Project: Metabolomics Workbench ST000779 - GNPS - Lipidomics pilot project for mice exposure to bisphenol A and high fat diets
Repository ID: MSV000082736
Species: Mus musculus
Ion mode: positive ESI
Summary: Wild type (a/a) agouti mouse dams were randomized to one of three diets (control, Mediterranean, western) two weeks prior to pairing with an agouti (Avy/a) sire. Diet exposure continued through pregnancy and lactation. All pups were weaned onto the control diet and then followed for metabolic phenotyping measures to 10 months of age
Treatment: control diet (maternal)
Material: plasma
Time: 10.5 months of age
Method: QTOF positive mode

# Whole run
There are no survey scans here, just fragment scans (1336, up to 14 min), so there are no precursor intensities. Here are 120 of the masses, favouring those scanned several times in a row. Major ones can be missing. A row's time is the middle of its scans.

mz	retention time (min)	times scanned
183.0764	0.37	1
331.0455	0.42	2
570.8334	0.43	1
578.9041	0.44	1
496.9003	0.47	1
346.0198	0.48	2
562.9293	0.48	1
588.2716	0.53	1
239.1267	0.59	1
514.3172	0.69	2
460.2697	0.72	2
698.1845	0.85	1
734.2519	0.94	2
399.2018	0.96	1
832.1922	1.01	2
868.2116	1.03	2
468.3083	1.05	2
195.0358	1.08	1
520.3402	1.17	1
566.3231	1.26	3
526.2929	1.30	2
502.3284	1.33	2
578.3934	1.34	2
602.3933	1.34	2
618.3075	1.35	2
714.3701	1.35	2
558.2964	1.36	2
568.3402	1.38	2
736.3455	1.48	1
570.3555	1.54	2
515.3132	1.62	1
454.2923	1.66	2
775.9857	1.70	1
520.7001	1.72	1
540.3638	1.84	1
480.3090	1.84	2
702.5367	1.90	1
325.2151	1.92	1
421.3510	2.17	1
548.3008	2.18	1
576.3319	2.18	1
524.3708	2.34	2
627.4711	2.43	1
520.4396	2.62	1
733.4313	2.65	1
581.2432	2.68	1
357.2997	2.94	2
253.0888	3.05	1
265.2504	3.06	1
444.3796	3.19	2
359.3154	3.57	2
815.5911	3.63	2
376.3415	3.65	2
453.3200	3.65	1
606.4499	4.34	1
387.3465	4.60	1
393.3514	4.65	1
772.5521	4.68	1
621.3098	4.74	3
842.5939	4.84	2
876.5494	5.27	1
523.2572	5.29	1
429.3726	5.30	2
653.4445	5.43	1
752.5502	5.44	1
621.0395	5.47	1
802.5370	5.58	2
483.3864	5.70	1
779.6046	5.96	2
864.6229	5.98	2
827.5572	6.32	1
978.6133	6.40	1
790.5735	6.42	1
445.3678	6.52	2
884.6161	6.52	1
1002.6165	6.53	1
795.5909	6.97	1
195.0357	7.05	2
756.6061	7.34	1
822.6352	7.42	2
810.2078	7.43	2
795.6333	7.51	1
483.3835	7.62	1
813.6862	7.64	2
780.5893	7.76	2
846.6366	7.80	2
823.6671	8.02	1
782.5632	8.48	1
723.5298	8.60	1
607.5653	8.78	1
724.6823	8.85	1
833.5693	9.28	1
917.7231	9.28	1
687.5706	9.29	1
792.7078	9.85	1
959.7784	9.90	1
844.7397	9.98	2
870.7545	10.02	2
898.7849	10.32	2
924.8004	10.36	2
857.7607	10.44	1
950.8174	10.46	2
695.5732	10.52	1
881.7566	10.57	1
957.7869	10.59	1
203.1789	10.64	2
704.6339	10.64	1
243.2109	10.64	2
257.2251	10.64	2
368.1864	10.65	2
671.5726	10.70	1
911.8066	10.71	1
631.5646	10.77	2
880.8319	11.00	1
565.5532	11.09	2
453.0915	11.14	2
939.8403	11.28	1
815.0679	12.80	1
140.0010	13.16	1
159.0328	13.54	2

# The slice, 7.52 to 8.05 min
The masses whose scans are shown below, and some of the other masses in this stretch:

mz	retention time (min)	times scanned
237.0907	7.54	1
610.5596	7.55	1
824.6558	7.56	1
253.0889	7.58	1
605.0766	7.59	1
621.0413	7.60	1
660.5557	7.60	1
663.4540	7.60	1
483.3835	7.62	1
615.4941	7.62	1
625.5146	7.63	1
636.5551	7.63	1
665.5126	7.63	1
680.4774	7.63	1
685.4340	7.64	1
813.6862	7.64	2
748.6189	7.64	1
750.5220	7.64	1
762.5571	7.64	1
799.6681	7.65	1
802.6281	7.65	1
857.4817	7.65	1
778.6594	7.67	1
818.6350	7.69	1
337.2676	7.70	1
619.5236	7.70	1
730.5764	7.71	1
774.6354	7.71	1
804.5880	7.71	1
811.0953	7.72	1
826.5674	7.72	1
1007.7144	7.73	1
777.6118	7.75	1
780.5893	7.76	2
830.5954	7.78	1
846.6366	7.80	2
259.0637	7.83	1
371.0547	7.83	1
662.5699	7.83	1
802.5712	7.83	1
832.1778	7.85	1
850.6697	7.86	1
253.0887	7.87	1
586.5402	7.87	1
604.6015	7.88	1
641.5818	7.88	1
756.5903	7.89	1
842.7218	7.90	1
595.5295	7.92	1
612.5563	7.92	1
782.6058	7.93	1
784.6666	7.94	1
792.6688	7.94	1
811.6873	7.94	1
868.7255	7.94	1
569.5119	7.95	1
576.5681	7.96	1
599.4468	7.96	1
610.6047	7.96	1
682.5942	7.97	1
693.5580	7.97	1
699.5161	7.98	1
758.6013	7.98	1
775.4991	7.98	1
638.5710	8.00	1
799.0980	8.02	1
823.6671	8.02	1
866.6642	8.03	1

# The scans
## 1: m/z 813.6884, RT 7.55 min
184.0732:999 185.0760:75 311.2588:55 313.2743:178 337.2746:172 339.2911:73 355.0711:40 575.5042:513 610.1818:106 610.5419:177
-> sphingomyelin; SM 42:2;O2; C47H93N2O6P; [M+H]+.
Peak assignments:
- m/z 184.0732 C5H15NO4P+
- m/z 311.2588 C19H35O3+
- m/z 313.2743 C19H37O3+
- m/z 337.2746 C21H37O3+
- m/z 339.2911 C21H39O3+

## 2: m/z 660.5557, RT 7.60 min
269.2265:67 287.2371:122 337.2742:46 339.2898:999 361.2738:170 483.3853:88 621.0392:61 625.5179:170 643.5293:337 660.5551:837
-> [M+NH4]+ of DG 18:1_20:4, C41H70O5 (rule-based lipid annotation).
Peak assignments:
- m/z 269.2265 C20H29+
- m/z 287.2371 C20H31O+
- m/z 337.2742 C21H37O3+
- m/z 339.2898 C21H39O3+
- m/z 361.2738 C23H37O3+
- m/z 625.5179 C41H69O4+ (H2O + NH3 lost)
- m/z 643.5293 C41H71O5+ (NH3 lost)
- m/z 660.5551 C41H74NO5+ (precursor)

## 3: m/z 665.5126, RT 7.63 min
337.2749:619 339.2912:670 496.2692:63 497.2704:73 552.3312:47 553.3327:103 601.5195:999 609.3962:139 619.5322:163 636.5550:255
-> Appears at about the same time as scan 2, and the two masses fit one molecule, C41H70O5, as [M+NH4]+ there and [M+Na]+ here. The ion is then C41H70NaO5+.

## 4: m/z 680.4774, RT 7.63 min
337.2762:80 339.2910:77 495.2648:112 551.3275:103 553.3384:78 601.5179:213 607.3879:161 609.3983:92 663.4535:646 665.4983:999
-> Best ion formula, uncertain: C42H67NO4P+. A better scan would help confirm this.

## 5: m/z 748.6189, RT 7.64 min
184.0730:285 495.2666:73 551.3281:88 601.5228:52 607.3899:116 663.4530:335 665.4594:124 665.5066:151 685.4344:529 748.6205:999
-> ether phosphatidylcholine; PC O-34:0; C42H86NO7P; [M+H]+.
Peak assignments:
- m/z 184.0730 C5H15NO4P+
- m/z 601.5228 C39H69O4+
- m/z 748.6205 C42H87NO7P+ (precursor)

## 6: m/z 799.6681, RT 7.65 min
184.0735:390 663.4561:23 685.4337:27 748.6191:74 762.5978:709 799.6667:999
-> Fragments are those of a sphingomyelin. Mass fits SM 41:2;O2, C46H91N2O6P, as [M+H]+.
Peak assignments:
- m/z 184.0735 C5H15NO4P+
- m/z 748.6191 C46H85O5P+•
- m/z 799.6667 C46H92N2O6P+ (precursor)

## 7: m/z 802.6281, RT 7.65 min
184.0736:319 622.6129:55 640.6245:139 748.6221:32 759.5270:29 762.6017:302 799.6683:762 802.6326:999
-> Best ion formula, uncertain: C45H89NO8P+. A better scan would help confirm this.

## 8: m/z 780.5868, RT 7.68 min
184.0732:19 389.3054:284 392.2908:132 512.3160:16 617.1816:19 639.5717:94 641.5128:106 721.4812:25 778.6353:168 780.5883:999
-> Best ion formula, uncertain: C45H83NO7P+.

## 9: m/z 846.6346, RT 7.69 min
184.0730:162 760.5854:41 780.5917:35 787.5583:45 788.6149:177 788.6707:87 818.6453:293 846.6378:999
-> [M+H]+ of PC O-42:7, C50H88NO7P (rule-based lipid annotation).
Peak assignments:
- m/z 184.0730 C5H15NO4P+
- m/z 760.5854 C49H79NO3P+
- m/z 780.5917 C45H83NO7P+ (C5H6 lost)
- m/z 818.6453 C49H89NO6P+ (CO lost)
- m/z 846.6378 C50H89NO7P+ (precursor)

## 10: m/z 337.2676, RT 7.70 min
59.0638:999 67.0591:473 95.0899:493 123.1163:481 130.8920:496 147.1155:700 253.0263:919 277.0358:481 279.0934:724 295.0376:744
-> Unassigned.

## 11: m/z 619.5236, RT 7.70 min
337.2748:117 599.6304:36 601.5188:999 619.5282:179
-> Tentative formulas, best first: C34H71N2O7+, score 0.10.

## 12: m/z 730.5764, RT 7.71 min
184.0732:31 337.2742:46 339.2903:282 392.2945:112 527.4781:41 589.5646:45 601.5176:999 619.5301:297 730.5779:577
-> Ion formula C41H81NO7P+; adduct and structure open. (p = 0.99). Likely class: Glycerophospholipids.
Peak assignments:
- m/z 337.2742 C21H37O3+
- m/z 339.2903 C21H39O3+
- m/z 601.5176 C39H69O4+
- m/z 730.5779 C41H81NO7P+ (precursor)

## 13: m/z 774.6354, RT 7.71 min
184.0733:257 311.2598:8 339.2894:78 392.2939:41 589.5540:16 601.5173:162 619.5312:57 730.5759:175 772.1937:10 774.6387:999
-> ether phosphatidylcholine; PC O-36:1; C44H88NO7P; [M+H]+.
Peak assignments:
- m/z 184.0733 C5H15NO4P+
- m/z 339.2894 C21H39O3+
- m/z 589.5540 C39H73O3+
- m/z 730.5759 C41H81NO7P+ (C3H8 lost)
- m/z 774.6387 C44H89NO7P+ (precursor)

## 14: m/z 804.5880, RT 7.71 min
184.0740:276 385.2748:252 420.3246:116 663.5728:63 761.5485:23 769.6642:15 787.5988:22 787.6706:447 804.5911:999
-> Ion formula C47H83NO7P+; adduct and structure open. (p = 0.94). Likely class: Glycerophospholipids.
Peak assignments:
- m/z 184.0740 C5H15NO4P+
- m/z 385.2748 C25H37O3+
- m/z 420.3246 C22H47NO4P+
- m/z 663.5728 C45H75O3+
- m/z 761.5485 C45H78O7P+ (C2H5N lost)
- m/z 804.5911 C47H83NO7P+ (precursor)

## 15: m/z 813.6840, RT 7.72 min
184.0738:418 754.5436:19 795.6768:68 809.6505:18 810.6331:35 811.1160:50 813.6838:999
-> Lipid: SM 42:2;O2 (C47H93N2O6P, [M+H]+).
Peak assignments:
- m/z 184.0738 C5H15NO4P+
- m/z 795.6768 C47H92N2O5P+ (H2O lost)
- m/z 813.6838 C47H94N2O6P+ (precursor)

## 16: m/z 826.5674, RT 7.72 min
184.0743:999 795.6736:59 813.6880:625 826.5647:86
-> Best ion formula, uncertain: C47H82NNaO7P+. This ion alone may not settle the call. (p = 0.79)

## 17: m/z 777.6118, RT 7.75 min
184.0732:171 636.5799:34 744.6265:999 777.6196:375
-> Best ion formula, uncertain: C42H86N2O8P+.

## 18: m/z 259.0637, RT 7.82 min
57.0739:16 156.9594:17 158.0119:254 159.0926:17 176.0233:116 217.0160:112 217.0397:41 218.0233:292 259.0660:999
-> Probably not a sample metabolite as such: iron adduct ion, FeC13H17NO+. (p = 0.67)

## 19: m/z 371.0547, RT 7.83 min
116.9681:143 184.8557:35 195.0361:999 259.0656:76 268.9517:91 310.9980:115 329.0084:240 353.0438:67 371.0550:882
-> Likely metal adduct ion. (p = 0.78)

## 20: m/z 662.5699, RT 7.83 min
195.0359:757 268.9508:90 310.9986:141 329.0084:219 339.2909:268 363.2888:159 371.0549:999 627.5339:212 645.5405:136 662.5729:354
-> diacylglycerol; DG 38:4; C41H72O5; [M+NH4]+. Only the total of carbons and double bonds is known.
Peak assignments:
- m/z 339.2909 C21H39O3+
- m/z 363.2888 C23H39O3+
- m/z 627.5339 C41H71O4+ (H2O + NH3 lost)
- m/z 662.5729 C41H76NO5+ (precursor)

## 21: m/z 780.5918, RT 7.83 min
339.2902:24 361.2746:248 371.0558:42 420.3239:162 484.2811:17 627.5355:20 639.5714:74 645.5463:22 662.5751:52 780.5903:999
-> Likely formula C45H82NO7P ([M+H]+, ion C45H83NO7P+). (p = 0.96). Likely class: Glycerophospholipids.
Peak assignments:
- m/z 339.2902 C21H39O3+
- m/z 361.2746 C23H37O3+
- m/z 420.3239 C22H47NO4P+
- m/z 484.2811 C25H43NO6P+
- m/z 627.5355 C41H71O4+
- m/z 639.5714 C43H75O3+
- m/z 780.5903 C45H83NO7P+ (precursor)

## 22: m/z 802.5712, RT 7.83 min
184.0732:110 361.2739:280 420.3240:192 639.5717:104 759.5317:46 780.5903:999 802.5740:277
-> Appears at about the same time as scan 21, and the two masses fit one molecule, C45H82NO7P, as [M+H]+ there and [M+Na]+ here. That would make the ion C45H82NNaO7P+.

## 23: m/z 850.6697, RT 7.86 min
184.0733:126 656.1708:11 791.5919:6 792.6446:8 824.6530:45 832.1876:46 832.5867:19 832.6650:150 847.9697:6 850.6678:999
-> Likely formula C50H92NO7P ([M+H]+, ion C50H93NO7P+). (p = 0.76).
Peak assignments:
- m/z 184.0733 C5H15NO4P+
- m/z 824.6530 C48H91NO7P+ (C2H2 lost)
- m/z 832.6650 C50H91NO6P+ (H2O lost)
- m/z 850.6678 C50H93NO7P+ (precursor)

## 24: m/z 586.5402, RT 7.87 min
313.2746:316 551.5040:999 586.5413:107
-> DG 16:0_16:0, C35H68O5, [M+NH4]+; diacylglycerol by its class-specific fragments.
Peak assignments:
- m/z 313.2746 C19H37O3+
- m/z 551.5040 C35H67O4+ (H2O + NH3 lost)
- m/z 586.5413 C35H72NO5+ (precursor)

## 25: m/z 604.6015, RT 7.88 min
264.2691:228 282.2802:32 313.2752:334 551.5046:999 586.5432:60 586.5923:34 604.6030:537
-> Best ion formula, uncertain: C40H78NO2+. This ion alone may not settle the call.

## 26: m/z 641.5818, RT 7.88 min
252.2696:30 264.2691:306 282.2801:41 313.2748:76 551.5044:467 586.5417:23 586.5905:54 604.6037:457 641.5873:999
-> Best ion formula, uncertain: C38H77N2O5+. (p = 0.76).
Chance of each structure for C38H73NO5 [M+NH4]+:
- 0.13 CCCCCCCCCCCCCC=CC(O)C(COC(=O)CO)NC(=O)CCCCCCCCCCCCCCCCC
- 0.07 CCCCCCCCCCCCCC=CC(O)C(COC(=O)CCC(=O)O)NCCCCCCCCCCCCCCCC
- 0.80 not listed
Peak assignments:
- m/z 252.2696 C17H34N+
- m/z 264.2691 C18H34N+
- m/z 282.2801 C18H36NO+
- m/z 313.2748 C19H37O3+
- m/z 551.5044 C35H67O4+ (C3H10N2O lost)
- m/z 586.5417 C35H72NO5+ (C3H5N lost)
- m/z 641.5873 C38H77N2O5+ (precursor)

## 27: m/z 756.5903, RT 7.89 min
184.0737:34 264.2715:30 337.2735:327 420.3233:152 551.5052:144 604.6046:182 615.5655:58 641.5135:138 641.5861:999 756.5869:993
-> Tentative formulas, best first: C43H83NO7P+, score 0.88. If right, neutral C43H82NO7P, [M+H]+. Under C43H83NO7P+: assigned product ions: 604.6046 C40H78NO2+, 551.5052 C35H67O4+, 420.3233 C22H47NO4P+, 337.2735 C21H37O3+.

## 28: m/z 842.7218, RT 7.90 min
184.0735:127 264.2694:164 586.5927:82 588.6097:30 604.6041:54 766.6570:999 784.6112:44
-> Best ion formula, uncertain: C53H96NO6+. A better scan would help confirm this.

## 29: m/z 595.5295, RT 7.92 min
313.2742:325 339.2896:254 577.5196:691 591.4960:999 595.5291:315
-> Ion formula C37H71O5+; adduct and structure open. (p = 1.00). Likely class: Glycerolipids.
Peak assignments:
- m/z 313.2742 C19H37O3+
- m/z 339.2896 C21H39O3+
- m/z 577.5196 C37H69O4+ (H2O lost)
- m/z 595.5291 C37H71O5+ (precursor)

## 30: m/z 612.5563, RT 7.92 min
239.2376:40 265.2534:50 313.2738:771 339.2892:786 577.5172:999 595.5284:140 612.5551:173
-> DG 16:0_18:1, C37H70O5, [M+NH4]+; diacylglycerol by its class-specific fragments.
Peak assignments:
- m/z 239.2376 C16H31O+
- m/z 265.2534 C18H33O+
- m/z 313.2738 C19H37O3+
- m/z 339.2892 C21H39O3+
- m/z 595.5284 C37H71O5+ (NH3 lost)
- m/z 612.5551 C37H74NO5+ (precursor)

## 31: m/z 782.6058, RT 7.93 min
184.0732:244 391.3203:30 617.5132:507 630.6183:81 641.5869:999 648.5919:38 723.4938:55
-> Ion formula C45H85NO7P+; adduct and structure open. (p = 0.94). Likely class: Glycerophospholipids.
Peak assignments:
- m/z 184.0732 C5H15NO4P+
- m/z 630.6183 C42H80NO2+
- m/z 641.5869 C43H77O3+

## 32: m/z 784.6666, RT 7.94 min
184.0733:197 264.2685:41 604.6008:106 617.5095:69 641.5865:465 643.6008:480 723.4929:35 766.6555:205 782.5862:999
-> Ion formula C46H90NO8+; adduct and structure open. (p = 0.91).
Peak assignments:
- m/z 264.2685 C18H34N+
- m/z 641.5865 C43H77O3+
- m/z 643.6008 C43H79O3+
- m/z 766.6555 C46H88NO7+ (H2O lost)

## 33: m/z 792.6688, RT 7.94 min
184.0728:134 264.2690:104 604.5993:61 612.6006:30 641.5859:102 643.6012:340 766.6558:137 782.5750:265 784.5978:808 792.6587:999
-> Best ion formula, uncertain: C48H90NO7+.

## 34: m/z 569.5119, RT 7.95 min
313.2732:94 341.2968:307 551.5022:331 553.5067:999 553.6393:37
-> Appears at about the same time as scan 24, and together they fit one molecule, C35H68O5, as [M+NH4]+ there and [M+H]+ here. That would make the ion C35H69O5+.

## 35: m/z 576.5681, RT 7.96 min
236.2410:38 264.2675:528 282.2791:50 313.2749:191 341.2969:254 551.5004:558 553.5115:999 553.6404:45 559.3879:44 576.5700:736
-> Level 4: C38H74NO2+.
Peak assignments:
- m/z 282.2791 C18H36NO+
- m/z 576.5700 C38H74NO2+ (precursor)

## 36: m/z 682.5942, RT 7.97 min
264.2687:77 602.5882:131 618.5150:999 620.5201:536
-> Likely inorganic or metal-containing ion. (p = 0.65)

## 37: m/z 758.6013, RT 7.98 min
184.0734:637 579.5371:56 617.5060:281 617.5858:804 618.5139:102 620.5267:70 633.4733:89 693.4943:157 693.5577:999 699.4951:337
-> Best ion formula, uncertain: C43H85NO7P+. A better scan would help confirm this. (p = 0.70).
Peak assignments:
- m/z 184.0734 C5H15NO4P+
- m/z 579.5371 C37H71O4+
- m/z 617.5858 C41H77O3+
- m/z 693.5577 C42H78O5P+

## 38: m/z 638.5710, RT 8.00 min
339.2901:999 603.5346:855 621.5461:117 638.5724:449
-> The fragments point to diacylglycerol: DG 18:1_18:1, C39H72O5, [M+NH4]+.
Peak assignments:
- m/z 339.2901 C21H39O3+
- m/z 603.5346 C39H71O4+ (H2O + NH3 lost)
- m/z 621.5461 C39H73O5+ (NH3 lost)
- m/z 638.5724 C39H76NO5+ (precursor)

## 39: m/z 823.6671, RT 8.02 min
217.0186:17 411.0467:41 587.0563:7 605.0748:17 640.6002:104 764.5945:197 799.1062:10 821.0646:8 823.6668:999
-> [M+Na]+ of SM 41:1;O2, C46H93N2O6P. (p = 0.91).
Peak assignments:
- m/z 640.6002 C41H79NNaO2+
- m/z 764.5945 C43H84NNaO6P+ (C3H9N lost)
- m/z 823.6668 C46H93N2NaO6P+ (precursor)

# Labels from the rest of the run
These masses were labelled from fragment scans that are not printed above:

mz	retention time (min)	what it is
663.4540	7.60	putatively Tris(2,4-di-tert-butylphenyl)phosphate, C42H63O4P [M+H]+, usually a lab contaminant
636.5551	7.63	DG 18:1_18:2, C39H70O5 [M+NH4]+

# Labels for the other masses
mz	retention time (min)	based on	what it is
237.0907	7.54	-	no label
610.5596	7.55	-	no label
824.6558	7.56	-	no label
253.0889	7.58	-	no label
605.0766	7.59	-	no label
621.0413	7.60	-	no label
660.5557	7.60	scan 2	DG 18:1_20:4, C41H70O5 [M+NH4]+
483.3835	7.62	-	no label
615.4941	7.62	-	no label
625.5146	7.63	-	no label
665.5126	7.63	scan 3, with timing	probably [M+Na]+ of the molecule that gives 660.5557 (DG 18:1_20:4)
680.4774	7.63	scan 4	tentatively C42H67NO4P+
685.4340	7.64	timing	probably [M+Na]+ of the molecule that gives 663.4540 (putatively Tris(2,4-di-tert-butylphenyl)phosphate), usually a lab contaminant
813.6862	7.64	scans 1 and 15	SM 42:2;O2, C47H93N2O6P [M+H]+
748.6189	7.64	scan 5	PC O-34:0, C42H86NO7P [M+H]+
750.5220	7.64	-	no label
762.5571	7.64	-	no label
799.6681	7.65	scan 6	SM 41:2;O2, C46H91N2O6P [M+H]+
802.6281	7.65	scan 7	tentatively C45H89NO8P+
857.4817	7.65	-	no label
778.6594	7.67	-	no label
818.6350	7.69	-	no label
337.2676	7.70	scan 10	no label
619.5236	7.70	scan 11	no label
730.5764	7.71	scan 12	C41H81NO7P+
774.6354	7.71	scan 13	PC O-36:1, C44H88NO7P [M+H]+
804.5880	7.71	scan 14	C47H83NO7P+
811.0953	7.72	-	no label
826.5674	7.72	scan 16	tentatively C47H82NNaO7P+
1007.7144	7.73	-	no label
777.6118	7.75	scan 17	tentatively C42H86N2O8P+
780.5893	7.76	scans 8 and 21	probably C45H82NO7P [M+H]+
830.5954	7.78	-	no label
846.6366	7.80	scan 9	PC O-42:7, C50H88NO7P [M+H]+
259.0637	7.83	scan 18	probably an iron adduct ion
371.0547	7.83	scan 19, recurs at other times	probably a metal adduct ion (perhaps background, or a peak's tail)
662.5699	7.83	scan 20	DG 38:4, C41H72O5 [M+NH4]+
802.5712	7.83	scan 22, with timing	probably [M+Na]+ of the molecule that gives 780.5893 (C45H82NO7P)
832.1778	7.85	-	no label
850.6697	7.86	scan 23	probably C50H92NO7P [M+H]+
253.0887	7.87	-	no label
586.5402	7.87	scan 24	DG 16:0_16:0, C35H68O5 [M+NH4]+
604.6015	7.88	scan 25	tentatively C40H78NO2+
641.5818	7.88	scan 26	tentatively C38H77N2O5+
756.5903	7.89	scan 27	no label
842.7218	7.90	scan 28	tentatively C53H96NO6+
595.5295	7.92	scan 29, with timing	probably [M+H]+ of the molecule that gives 612.5563 (DG 16:0_18:1)
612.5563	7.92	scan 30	DG 16:0_18:1, C37H70O5 [M+NH4]+
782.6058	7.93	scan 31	C45H85NO7P+
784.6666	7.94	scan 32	C46H90NO8+
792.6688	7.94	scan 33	tentatively C48H90NO7+
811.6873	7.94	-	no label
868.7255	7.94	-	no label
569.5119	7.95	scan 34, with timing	probably [M+H]+ of the molecule that gives 586.5402 (DG 16:0_16:0)
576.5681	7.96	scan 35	C38H74NO2+
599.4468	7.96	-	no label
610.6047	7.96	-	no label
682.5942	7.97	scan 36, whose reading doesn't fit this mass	no label
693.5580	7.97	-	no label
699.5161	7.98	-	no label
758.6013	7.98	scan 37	tentatively C43H85NO7P+
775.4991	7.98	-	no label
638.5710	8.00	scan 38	DG 18:1_18:1, C39H72O5 [M+NH4]+
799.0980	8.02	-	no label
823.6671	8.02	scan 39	SM 41:1;O2, C46H93N2O6P [M+Na]+
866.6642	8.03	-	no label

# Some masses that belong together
- At 7.60 min, 2 masses probably come from one molecule, DG 18:1_20:4 (C41H70O5): 660.5557 [M+NH4]+ and 665.5126 [M+Na]+.
- At 7.60 min, 2 masses probably come from one molecule, putatively Tris(2,4-di-tert-butylphenyl)phosphate (C42H63O4P), usually a lab contaminant: 663.4540 [M+H]+ and 685.4340 [M+Na]+.
- At 7.76 min, 2 masses probably come from one molecule, C45H82NO7P: 780.5893 [M+H]+ and 802.5712 [M+Na]+.
- At 7.87 min, 2 masses probably come from one molecule, DG 16:0_16:0 (C35H68O5): 586.5402 [M+NH4]+ and 569.5119 [M+H]+.
- At 7.92 min, 2 masses probably come from one molecule, DG 16:0_18:1 (C37H70O5): 612.5563 [M+NH4]+ and 595.5295 [M+H]+.